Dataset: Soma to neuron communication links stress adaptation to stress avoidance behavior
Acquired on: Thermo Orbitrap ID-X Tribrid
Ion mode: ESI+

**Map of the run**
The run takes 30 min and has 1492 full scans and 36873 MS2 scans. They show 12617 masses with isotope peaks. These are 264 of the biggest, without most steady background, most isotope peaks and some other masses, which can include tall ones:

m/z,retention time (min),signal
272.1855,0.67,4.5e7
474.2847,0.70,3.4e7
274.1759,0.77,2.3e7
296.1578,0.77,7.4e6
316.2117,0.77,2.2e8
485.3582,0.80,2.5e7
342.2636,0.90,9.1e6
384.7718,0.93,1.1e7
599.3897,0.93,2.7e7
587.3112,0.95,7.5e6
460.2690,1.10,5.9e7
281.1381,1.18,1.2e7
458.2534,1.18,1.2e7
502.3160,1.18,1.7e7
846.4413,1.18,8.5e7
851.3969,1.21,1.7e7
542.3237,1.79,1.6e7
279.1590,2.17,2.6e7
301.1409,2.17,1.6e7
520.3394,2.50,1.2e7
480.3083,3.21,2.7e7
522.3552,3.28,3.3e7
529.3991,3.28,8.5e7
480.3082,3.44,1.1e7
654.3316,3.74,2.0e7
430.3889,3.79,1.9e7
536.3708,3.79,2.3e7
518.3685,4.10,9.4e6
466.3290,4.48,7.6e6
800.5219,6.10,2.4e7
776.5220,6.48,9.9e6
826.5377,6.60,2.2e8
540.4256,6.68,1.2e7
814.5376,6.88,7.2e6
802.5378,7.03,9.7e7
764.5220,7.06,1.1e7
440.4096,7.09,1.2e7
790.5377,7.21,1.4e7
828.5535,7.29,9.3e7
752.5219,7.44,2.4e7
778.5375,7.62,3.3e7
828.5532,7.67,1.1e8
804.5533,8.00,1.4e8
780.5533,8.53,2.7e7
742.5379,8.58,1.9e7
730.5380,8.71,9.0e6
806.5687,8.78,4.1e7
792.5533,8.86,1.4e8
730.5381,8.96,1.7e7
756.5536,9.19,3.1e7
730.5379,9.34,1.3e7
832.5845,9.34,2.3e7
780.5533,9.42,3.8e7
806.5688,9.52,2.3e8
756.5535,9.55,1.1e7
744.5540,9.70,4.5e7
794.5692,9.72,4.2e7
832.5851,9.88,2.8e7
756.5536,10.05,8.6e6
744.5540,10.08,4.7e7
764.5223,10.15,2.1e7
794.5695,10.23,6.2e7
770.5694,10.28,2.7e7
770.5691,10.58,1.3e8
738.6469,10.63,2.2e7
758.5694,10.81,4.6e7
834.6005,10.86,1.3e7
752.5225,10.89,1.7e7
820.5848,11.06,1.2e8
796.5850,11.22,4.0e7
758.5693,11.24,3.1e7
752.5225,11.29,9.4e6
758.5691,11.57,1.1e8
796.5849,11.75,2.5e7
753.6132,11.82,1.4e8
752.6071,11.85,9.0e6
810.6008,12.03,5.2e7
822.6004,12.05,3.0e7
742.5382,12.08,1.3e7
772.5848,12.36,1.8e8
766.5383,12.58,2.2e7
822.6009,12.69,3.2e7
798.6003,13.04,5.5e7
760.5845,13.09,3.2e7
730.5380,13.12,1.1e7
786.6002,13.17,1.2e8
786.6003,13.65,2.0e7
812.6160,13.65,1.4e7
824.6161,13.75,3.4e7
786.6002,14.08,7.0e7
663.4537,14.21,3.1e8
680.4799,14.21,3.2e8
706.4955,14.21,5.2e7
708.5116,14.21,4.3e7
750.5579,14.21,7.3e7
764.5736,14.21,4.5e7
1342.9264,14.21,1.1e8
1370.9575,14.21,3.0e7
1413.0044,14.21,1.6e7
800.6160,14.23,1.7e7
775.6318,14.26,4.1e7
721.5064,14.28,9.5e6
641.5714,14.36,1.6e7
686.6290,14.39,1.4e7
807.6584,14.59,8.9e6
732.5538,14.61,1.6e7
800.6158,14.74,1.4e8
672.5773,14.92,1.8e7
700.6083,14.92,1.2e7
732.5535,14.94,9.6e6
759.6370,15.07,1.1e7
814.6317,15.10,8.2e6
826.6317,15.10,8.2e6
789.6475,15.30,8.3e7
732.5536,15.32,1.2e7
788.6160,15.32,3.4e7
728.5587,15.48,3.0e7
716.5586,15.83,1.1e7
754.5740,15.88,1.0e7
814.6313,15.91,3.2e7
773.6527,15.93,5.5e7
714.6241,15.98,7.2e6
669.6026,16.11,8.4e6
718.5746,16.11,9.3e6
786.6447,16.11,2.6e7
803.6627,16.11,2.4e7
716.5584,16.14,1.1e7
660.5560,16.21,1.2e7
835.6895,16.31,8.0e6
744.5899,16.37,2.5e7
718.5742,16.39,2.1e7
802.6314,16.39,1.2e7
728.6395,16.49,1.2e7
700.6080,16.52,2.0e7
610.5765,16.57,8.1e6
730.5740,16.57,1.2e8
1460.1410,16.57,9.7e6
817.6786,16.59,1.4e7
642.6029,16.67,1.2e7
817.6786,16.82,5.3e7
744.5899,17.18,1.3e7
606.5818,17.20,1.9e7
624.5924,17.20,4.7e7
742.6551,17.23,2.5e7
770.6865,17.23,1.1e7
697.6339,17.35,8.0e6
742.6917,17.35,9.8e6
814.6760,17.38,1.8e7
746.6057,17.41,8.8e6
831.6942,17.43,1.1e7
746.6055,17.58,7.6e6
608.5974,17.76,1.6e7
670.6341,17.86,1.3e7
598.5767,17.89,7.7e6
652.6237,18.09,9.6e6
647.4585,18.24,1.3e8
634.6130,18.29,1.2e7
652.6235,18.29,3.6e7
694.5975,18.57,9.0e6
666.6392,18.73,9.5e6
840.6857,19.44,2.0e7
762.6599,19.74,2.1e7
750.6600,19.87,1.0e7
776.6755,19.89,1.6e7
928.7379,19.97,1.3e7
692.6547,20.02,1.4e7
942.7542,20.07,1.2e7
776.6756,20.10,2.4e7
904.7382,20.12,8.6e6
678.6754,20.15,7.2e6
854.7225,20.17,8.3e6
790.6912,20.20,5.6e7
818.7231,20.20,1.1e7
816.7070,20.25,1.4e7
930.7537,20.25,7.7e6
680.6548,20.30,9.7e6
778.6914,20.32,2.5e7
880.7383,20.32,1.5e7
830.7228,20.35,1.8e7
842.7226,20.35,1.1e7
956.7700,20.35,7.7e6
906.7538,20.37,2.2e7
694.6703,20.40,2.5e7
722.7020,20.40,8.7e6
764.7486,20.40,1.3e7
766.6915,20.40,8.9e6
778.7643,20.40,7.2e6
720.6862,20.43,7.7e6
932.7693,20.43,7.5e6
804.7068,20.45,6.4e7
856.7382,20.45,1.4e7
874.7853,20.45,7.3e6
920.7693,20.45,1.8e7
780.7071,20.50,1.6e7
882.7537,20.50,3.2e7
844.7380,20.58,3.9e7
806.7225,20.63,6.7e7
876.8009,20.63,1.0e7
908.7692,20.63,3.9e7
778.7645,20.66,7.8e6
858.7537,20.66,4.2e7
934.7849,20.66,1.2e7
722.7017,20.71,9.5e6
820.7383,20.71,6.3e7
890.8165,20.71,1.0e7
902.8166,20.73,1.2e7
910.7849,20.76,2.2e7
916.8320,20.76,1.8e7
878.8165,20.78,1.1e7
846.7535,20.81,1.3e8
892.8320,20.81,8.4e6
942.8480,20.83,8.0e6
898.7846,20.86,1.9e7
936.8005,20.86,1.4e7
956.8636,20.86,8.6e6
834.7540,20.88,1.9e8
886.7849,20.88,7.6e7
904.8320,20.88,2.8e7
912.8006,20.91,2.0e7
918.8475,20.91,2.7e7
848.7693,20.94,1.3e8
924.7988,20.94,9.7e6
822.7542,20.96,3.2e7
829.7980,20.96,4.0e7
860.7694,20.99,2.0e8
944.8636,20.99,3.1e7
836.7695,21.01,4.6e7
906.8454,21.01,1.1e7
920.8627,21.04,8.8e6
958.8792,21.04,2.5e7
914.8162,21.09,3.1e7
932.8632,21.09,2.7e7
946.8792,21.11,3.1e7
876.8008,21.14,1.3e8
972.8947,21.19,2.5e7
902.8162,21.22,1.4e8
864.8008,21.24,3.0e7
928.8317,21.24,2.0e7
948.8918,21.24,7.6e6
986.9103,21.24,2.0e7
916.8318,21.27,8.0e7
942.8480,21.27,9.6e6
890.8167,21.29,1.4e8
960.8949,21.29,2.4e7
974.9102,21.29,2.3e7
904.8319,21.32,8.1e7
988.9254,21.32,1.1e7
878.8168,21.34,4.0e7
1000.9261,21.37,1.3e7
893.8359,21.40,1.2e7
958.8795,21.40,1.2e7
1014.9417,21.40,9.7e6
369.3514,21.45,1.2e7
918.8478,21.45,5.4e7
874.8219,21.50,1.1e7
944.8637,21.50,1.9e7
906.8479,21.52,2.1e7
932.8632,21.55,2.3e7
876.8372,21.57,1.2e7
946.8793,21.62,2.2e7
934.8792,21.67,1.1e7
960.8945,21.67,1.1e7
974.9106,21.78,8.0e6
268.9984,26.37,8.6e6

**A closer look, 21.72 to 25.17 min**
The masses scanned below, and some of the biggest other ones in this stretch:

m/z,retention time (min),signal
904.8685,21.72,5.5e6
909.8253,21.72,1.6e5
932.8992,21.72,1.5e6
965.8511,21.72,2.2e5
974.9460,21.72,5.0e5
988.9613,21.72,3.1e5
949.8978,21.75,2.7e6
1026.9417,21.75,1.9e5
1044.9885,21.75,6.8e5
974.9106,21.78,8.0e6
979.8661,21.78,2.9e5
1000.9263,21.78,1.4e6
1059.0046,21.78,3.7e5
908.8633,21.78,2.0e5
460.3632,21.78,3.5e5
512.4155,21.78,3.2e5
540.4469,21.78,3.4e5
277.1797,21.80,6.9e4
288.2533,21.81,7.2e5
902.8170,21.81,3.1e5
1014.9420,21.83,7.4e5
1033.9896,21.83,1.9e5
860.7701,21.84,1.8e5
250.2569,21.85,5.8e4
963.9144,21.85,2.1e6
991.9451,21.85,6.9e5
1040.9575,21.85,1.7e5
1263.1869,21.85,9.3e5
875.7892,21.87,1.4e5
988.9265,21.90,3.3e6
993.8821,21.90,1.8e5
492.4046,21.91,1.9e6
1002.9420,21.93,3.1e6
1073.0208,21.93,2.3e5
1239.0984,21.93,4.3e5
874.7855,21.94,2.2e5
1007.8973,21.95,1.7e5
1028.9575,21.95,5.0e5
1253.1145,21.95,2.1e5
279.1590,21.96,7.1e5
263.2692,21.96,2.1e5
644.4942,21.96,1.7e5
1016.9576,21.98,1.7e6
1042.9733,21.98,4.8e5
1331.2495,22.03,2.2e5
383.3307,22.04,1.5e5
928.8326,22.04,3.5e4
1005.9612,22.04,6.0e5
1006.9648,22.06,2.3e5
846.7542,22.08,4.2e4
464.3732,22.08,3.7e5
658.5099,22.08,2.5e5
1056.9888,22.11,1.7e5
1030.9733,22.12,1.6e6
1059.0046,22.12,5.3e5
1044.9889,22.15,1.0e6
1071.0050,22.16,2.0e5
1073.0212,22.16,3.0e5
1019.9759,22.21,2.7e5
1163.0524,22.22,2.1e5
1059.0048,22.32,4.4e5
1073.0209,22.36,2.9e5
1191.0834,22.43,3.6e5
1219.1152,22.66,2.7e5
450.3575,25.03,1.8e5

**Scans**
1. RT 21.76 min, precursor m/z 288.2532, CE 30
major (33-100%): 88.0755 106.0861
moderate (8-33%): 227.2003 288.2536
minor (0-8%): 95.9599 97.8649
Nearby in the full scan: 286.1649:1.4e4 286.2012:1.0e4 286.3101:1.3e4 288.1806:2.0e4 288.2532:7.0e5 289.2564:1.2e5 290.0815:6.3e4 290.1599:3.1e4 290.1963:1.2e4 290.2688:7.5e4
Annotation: [M+H]+ of C16H33NO3: Lauryl diethanolamide, CCCCCCCCCCCC(=O)N(CCO)CCO, or an isomer much like it. Confidence 0.99. Class: Fatty Acyls.
Ranked candidates for C16H33NO3 [M+H]+: Lauryl diethanolamide, CCCCCCCCCCCC(=O)N(CCO)CCO: 0.16; other: 0.84
Fragment ions: m/z 288.2536 precursor; m/z 227.2003 C14H27O2+ (C2H7NO lost); m/z 106.0861 C4H12NO2+; m/z 88.0755 C4H10NO+

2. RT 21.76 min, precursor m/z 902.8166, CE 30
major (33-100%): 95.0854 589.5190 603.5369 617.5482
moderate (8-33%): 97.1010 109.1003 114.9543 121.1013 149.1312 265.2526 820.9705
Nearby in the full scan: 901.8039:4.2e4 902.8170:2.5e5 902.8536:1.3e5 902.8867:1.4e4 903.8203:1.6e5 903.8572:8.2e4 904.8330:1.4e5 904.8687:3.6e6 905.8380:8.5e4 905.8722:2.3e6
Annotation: triacylglycerol; TG 54:3; C57H104O6; [M+NH4]+.
Fragment ions: m/z 617.5482 C40H73O4+; m/z 589.5190 C38H69O4+; m/z 265.2526 C18H33O+; m/z 121.1013 C9H13+; m/z 109.1003 C8H13+; m/z 97.1010 C7H13+; m/z 95.0854 C7H11+

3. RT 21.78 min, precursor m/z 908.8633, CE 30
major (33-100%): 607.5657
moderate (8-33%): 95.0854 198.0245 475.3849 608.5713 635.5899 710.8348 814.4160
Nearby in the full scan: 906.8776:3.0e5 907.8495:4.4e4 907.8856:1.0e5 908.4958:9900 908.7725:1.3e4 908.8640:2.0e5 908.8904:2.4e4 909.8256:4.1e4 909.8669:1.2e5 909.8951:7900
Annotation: triacylglycerol; TG 54:0; C57H110O6; [M+NH4]+.
Fragment ions: m/z 607.5657 C39H75O4+; m/z 95.0854 C7H11+

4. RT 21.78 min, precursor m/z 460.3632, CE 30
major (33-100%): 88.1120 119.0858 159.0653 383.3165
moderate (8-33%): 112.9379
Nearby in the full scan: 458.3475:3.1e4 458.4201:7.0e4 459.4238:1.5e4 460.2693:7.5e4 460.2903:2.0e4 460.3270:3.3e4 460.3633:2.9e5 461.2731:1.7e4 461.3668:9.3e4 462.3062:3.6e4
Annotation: Ion formula C25H50NO6+; adduct and structure open. Confidence 0.98. Class: Glycerolipids.
Fragment ions: m/z 159.0653 C7H11O4+; m/z 119.0858 C9H11+

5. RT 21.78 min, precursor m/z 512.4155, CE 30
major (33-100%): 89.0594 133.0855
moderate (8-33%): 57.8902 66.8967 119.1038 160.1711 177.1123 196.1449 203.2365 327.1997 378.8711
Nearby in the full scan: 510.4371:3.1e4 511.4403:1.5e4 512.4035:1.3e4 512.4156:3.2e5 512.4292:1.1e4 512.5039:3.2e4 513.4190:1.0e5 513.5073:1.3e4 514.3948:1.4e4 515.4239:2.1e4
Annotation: C26H58NO8+; most likely C26H54O8 as [M+NH4]+. No structure assigned. Confidence 0.93. Class: Organooxygen compounds.
Fragment ions: m/z 177.1123 C8H17O4+; m/z 133.0855 C6H13O3+; m/z 89.0594 C4H9O2+

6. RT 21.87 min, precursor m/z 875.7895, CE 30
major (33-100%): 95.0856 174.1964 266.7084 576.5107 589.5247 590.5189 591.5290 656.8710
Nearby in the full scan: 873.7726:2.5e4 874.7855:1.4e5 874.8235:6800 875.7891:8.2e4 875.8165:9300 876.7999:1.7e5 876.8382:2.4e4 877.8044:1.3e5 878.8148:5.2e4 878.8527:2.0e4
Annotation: Ion formula C55H104NO6+; adduct and structure open. What was isolated is the M+1 isotope of that ion.

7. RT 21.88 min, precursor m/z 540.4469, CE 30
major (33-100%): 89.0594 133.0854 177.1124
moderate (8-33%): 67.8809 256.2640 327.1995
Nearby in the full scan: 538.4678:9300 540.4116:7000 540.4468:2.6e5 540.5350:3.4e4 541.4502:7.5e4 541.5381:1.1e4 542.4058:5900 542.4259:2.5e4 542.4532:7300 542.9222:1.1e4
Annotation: Tentatively CCCCCCCCCCCCCCOCCOCCOCCOCCOCCOCCOCCO or a related isomer (C28H58O8, [M+NH4]+). Confidence 0.60. Class: Organooxygen compounds.
Fragment ions: m/z 256.2640 C16H34NO+

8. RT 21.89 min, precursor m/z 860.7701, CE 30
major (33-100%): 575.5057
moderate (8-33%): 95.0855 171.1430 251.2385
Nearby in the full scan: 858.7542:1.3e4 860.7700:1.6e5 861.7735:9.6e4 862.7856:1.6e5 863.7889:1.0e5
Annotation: Ion formula C54H102NO6+; adduct and structure open.

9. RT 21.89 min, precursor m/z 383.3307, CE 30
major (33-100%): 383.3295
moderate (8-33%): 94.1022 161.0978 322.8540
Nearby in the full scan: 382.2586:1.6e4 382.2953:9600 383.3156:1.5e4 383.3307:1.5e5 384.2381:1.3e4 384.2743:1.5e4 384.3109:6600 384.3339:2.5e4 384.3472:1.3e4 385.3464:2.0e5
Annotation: Best ion formula, uncertain: C27H43O+. A better scan would help confirm this.

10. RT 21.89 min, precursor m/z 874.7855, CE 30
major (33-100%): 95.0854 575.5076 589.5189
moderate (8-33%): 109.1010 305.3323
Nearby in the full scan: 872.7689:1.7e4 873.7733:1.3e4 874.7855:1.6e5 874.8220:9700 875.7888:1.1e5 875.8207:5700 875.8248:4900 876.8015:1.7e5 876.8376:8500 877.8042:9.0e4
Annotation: Best ion formula, uncertain: C55H104NO6+.
Fragment ions: m/z 589.5189 C38H69O4+; m/z 109.1010 C8H13+; m/z 95.0854 C7H11+

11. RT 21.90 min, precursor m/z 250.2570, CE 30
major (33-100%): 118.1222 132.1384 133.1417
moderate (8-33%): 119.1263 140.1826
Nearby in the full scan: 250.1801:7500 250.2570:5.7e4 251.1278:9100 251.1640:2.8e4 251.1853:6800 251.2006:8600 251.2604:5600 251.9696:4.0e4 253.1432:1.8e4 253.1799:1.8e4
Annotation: Unknown.

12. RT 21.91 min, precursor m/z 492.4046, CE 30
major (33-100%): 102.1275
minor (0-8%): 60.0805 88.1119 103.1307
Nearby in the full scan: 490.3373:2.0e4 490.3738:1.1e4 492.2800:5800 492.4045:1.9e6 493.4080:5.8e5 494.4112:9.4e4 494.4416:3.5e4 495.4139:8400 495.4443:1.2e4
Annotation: Best ion formula, uncertain: C30H54NO4+. Confidence 0.61.
Fragment ions: m/z 102.1275 C6H16N+

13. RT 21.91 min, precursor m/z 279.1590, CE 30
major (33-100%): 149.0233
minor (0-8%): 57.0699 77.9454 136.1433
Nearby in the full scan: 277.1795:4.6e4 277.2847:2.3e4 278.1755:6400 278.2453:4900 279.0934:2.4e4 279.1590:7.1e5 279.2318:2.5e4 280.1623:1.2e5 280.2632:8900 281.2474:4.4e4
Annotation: Tentatively Diisobutyl phthalate, CC(C)COC(=O)c1ccccc1C(=O)OCC(C)C or a related isomer (C16H22O4, [M+H]+). Confidence 0.53. Class: Benzene and substituted derivatives.
Fragment ions: m/z 149.0233 C8H5O3+; m/z 57.0699 C4H9+

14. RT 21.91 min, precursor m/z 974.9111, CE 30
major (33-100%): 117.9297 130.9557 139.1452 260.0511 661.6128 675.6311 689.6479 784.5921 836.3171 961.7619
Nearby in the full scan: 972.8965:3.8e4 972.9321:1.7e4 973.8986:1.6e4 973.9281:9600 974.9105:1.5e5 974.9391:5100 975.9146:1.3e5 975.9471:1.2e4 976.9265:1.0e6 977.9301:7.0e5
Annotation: Best ion formula, uncertain: C62H120NO6+.

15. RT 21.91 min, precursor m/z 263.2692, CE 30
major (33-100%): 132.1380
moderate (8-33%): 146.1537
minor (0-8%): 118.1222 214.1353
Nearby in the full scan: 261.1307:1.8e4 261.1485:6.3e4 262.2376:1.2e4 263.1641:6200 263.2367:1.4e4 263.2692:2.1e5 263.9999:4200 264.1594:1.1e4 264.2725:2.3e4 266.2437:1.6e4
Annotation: Best ion formula, uncertain: C14H35N2O2+. A better scan would help confirm this. Confidence 0.73.
Fragment ions: m/z 146.1537 C8H20NO+; m/z 132.1380 C7H18NO+; m/z 118.1222 C6H16NO+

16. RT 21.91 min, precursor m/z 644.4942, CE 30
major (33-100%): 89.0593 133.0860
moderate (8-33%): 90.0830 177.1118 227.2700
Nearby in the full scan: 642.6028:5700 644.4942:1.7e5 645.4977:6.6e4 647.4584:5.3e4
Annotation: Likely CCCCCCCCCCCCOCCOCCOCCOCCOCCOCCOCCOCCOCCOCCO or a close isomer (C32H66O11, [M+NH4]+). Confidence 0.71. Class: Organooxygen compounds.
Fragment ions: m/z 177.1118 C8H17O4+; m/z 133.0860 C6H13O3+; m/z 89.0593 C4H9O2+

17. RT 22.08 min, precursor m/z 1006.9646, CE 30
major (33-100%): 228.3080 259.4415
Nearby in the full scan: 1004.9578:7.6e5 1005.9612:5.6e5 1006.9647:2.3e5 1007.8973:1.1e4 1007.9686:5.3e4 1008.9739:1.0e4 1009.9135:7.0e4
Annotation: Best ion formula, uncertain: C64H126NO6+. What was isolated is the M+2 isotope of that ion.

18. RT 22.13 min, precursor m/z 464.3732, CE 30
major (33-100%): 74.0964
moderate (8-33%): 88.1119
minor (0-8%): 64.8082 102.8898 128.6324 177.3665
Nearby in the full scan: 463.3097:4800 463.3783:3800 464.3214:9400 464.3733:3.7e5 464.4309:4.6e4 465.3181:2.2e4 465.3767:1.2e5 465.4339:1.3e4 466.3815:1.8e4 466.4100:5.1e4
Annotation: Ion formula C28H50NO4+; adduct and structure open. Confidence 0.93.
Fragment ions: m/z 88.1119 C5H14N+; m/z 74.0964 C4H12N+

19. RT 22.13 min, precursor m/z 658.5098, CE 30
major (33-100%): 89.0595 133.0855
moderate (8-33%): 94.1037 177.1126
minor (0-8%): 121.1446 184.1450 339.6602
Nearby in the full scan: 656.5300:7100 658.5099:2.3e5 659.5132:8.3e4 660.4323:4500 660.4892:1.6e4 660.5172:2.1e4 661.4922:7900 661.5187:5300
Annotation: C33H72NO11+; most likely C33H68O11 as [M+NH4]+. No structure assigned. Confidence 0.76. Class: Organooxygen compounds.
Ranked candidates for C33H68O11 [M+NH4]+: C13-Alcohol-10-ethoxylate, CCCCCCCCCCCCCOCCOCCOCCOCCOCCOCCOCCOCCOCCOCCO: 0.23; CCCCCCCCCCCC(C)OCCOCCOCCOCCOCCOCCOCCOCCOCCOCCO: 0.20; CC(C)CCCCCCCCCCOCCOCCOCCOCCOCCOCCOCCOCCOCCOCCO: 0.05; other: 0.52
Fragment ions: m/z 177.1126 C8H17O4+; m/z 133.0855 C6H13O3+; m/z 89.0595 C4H9O2+

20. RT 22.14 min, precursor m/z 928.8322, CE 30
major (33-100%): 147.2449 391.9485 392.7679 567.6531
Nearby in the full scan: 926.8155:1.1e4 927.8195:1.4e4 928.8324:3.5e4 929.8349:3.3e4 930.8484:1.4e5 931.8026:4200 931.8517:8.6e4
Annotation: Best ion formula, uncertain: C59H110NO6+. Some main peaks are unassigned, so the spectrum may be mixed.

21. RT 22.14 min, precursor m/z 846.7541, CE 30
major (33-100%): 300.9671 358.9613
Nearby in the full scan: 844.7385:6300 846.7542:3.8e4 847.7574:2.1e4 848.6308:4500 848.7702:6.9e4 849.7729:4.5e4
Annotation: Best ion formula, uncertain: C53H100NO6+. A better scan would help confirm this. Some main peaks are unassigned, so the spectrum may be mixed.

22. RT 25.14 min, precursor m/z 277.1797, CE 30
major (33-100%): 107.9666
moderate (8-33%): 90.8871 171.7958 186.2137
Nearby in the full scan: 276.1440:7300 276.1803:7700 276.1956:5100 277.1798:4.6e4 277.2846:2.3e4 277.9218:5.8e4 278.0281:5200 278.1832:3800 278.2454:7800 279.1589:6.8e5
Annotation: Best ion formula, uncertain: C17H25O3+. Another ion of the same compound would help confirm this. Some main peaks are unassigned, so the spectrum may be mixed. The spectrum may be mixed.

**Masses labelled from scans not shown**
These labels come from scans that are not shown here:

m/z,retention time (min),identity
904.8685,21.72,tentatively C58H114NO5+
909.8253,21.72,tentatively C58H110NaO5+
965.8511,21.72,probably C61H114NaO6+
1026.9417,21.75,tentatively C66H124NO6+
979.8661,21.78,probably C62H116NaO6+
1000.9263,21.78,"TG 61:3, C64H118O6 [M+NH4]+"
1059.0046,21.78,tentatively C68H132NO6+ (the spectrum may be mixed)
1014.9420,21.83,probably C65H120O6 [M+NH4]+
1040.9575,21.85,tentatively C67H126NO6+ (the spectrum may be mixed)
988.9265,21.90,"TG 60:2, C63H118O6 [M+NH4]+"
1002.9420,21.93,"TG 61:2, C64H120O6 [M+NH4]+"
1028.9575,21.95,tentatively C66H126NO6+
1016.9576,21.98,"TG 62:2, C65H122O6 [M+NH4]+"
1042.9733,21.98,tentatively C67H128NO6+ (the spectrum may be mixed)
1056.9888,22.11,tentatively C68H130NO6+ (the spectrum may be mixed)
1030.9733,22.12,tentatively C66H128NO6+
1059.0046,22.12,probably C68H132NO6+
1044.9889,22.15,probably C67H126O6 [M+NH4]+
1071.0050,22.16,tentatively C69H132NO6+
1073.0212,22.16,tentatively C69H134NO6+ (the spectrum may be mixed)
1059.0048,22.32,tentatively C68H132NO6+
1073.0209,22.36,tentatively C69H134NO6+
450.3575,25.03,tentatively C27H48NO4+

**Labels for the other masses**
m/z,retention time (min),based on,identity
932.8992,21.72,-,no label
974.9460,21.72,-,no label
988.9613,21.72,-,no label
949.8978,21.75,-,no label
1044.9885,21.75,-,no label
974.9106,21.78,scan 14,tentatively C62H120NO6+
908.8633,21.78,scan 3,"TG 54:0, C57H110O6 [M+NH4]+"
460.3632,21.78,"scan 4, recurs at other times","C25H50NO6+ (perhaps background, or a peak's tail)"
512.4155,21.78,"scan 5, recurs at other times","probably C26H54O8 [M+NH4]+ (perhaps background, or a peak's tail)"
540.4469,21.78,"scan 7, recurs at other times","tentatively CCCCCCCCCCCCCCOCCOCCOCCOCCOCCOCCOCCO or an isomer, C28H58O8 [M+NH4]+, usually a lab contaminant (perhaps background, or a peak's tail)"
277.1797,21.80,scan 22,tentatively C17H25O3+ (the spectrum may be mixed)
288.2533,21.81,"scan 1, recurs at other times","Lauryl diethanolamide or an isomer, C16H33NO3 [M+H]+, usually a lab contaminant (perhaps background, or a peak's tail)"
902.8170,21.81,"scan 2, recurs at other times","TG 54:3, C57H104O6 [M+NH4]+ (perhaps background, or a peak's tail)"
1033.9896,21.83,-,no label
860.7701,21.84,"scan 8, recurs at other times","probably C54H102NO6+ (perhaps background, or a peak's tail)"
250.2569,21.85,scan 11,no label
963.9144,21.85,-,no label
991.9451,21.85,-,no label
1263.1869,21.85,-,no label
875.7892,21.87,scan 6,perhaps an isotope peak of C55H104NO6+
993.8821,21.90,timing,probably [M+Na]+ of the molecule that gives 988.9265 (TG 60:2)
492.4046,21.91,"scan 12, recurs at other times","tentatively C30H54NO4+ (perhaps background, or a peak's tail)"
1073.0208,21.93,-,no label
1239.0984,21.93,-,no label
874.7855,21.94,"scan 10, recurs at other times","tentatively C55H104NO6+ (perhaps background, or a peak's tail)"
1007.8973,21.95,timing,probably [M+Na]+ of the molecule that gives 1002.9420 (TG 61:2)
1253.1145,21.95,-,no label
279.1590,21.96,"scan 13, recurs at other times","tentatively Diisobutyl phthalate or an isomer, C16H22O4 [M+H]+, usually a lab contaminant (perhaps background, or a peak's tail)"
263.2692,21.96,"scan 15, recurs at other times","tentatively C14H35N2O2+ (perhaps background, or a peak's tail)"
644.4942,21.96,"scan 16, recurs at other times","likely CCCCCCCCCCCCOCCOCCOCCOCCOCCOCCOCCOCCOCCOCCO or an isomer, C32H66O11 [M+NH4]+, usually a lab contaminant (perhaps background, or a peak's tail)"
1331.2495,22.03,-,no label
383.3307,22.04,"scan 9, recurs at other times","tentatively C27H43O+ (perhaps background, or a peak's tail)"
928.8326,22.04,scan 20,tentatively C59H110NO6+ (the spectrum may be mixed)
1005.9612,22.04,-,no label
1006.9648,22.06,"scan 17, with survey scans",probably an isotope peak of 1005.9612
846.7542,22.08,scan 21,tentatively C53H100NO6+ (the spectrum may be mixed)
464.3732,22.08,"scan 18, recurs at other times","C28H50NO4+ (perhaps background, or a peak's tail)"
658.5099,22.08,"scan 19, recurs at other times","probably C33H68O11 [M+NH4]+ (perhaps background, or a peak's tail)"
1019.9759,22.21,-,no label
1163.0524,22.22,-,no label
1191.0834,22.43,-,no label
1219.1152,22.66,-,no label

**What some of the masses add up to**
- At 21.90 min, 2 masses probably come from one molecule, TG 60:2 (C63H118O6): 988.9265 [M+NH4]+ and 993.8821 [M+Na]+.
- At 21.93 min, 2 masses probably come from one molecule, TG 61:2 (C64H120O6): 1002.9420 [M+NH4]+ and 1007.8973 [M+Na]+.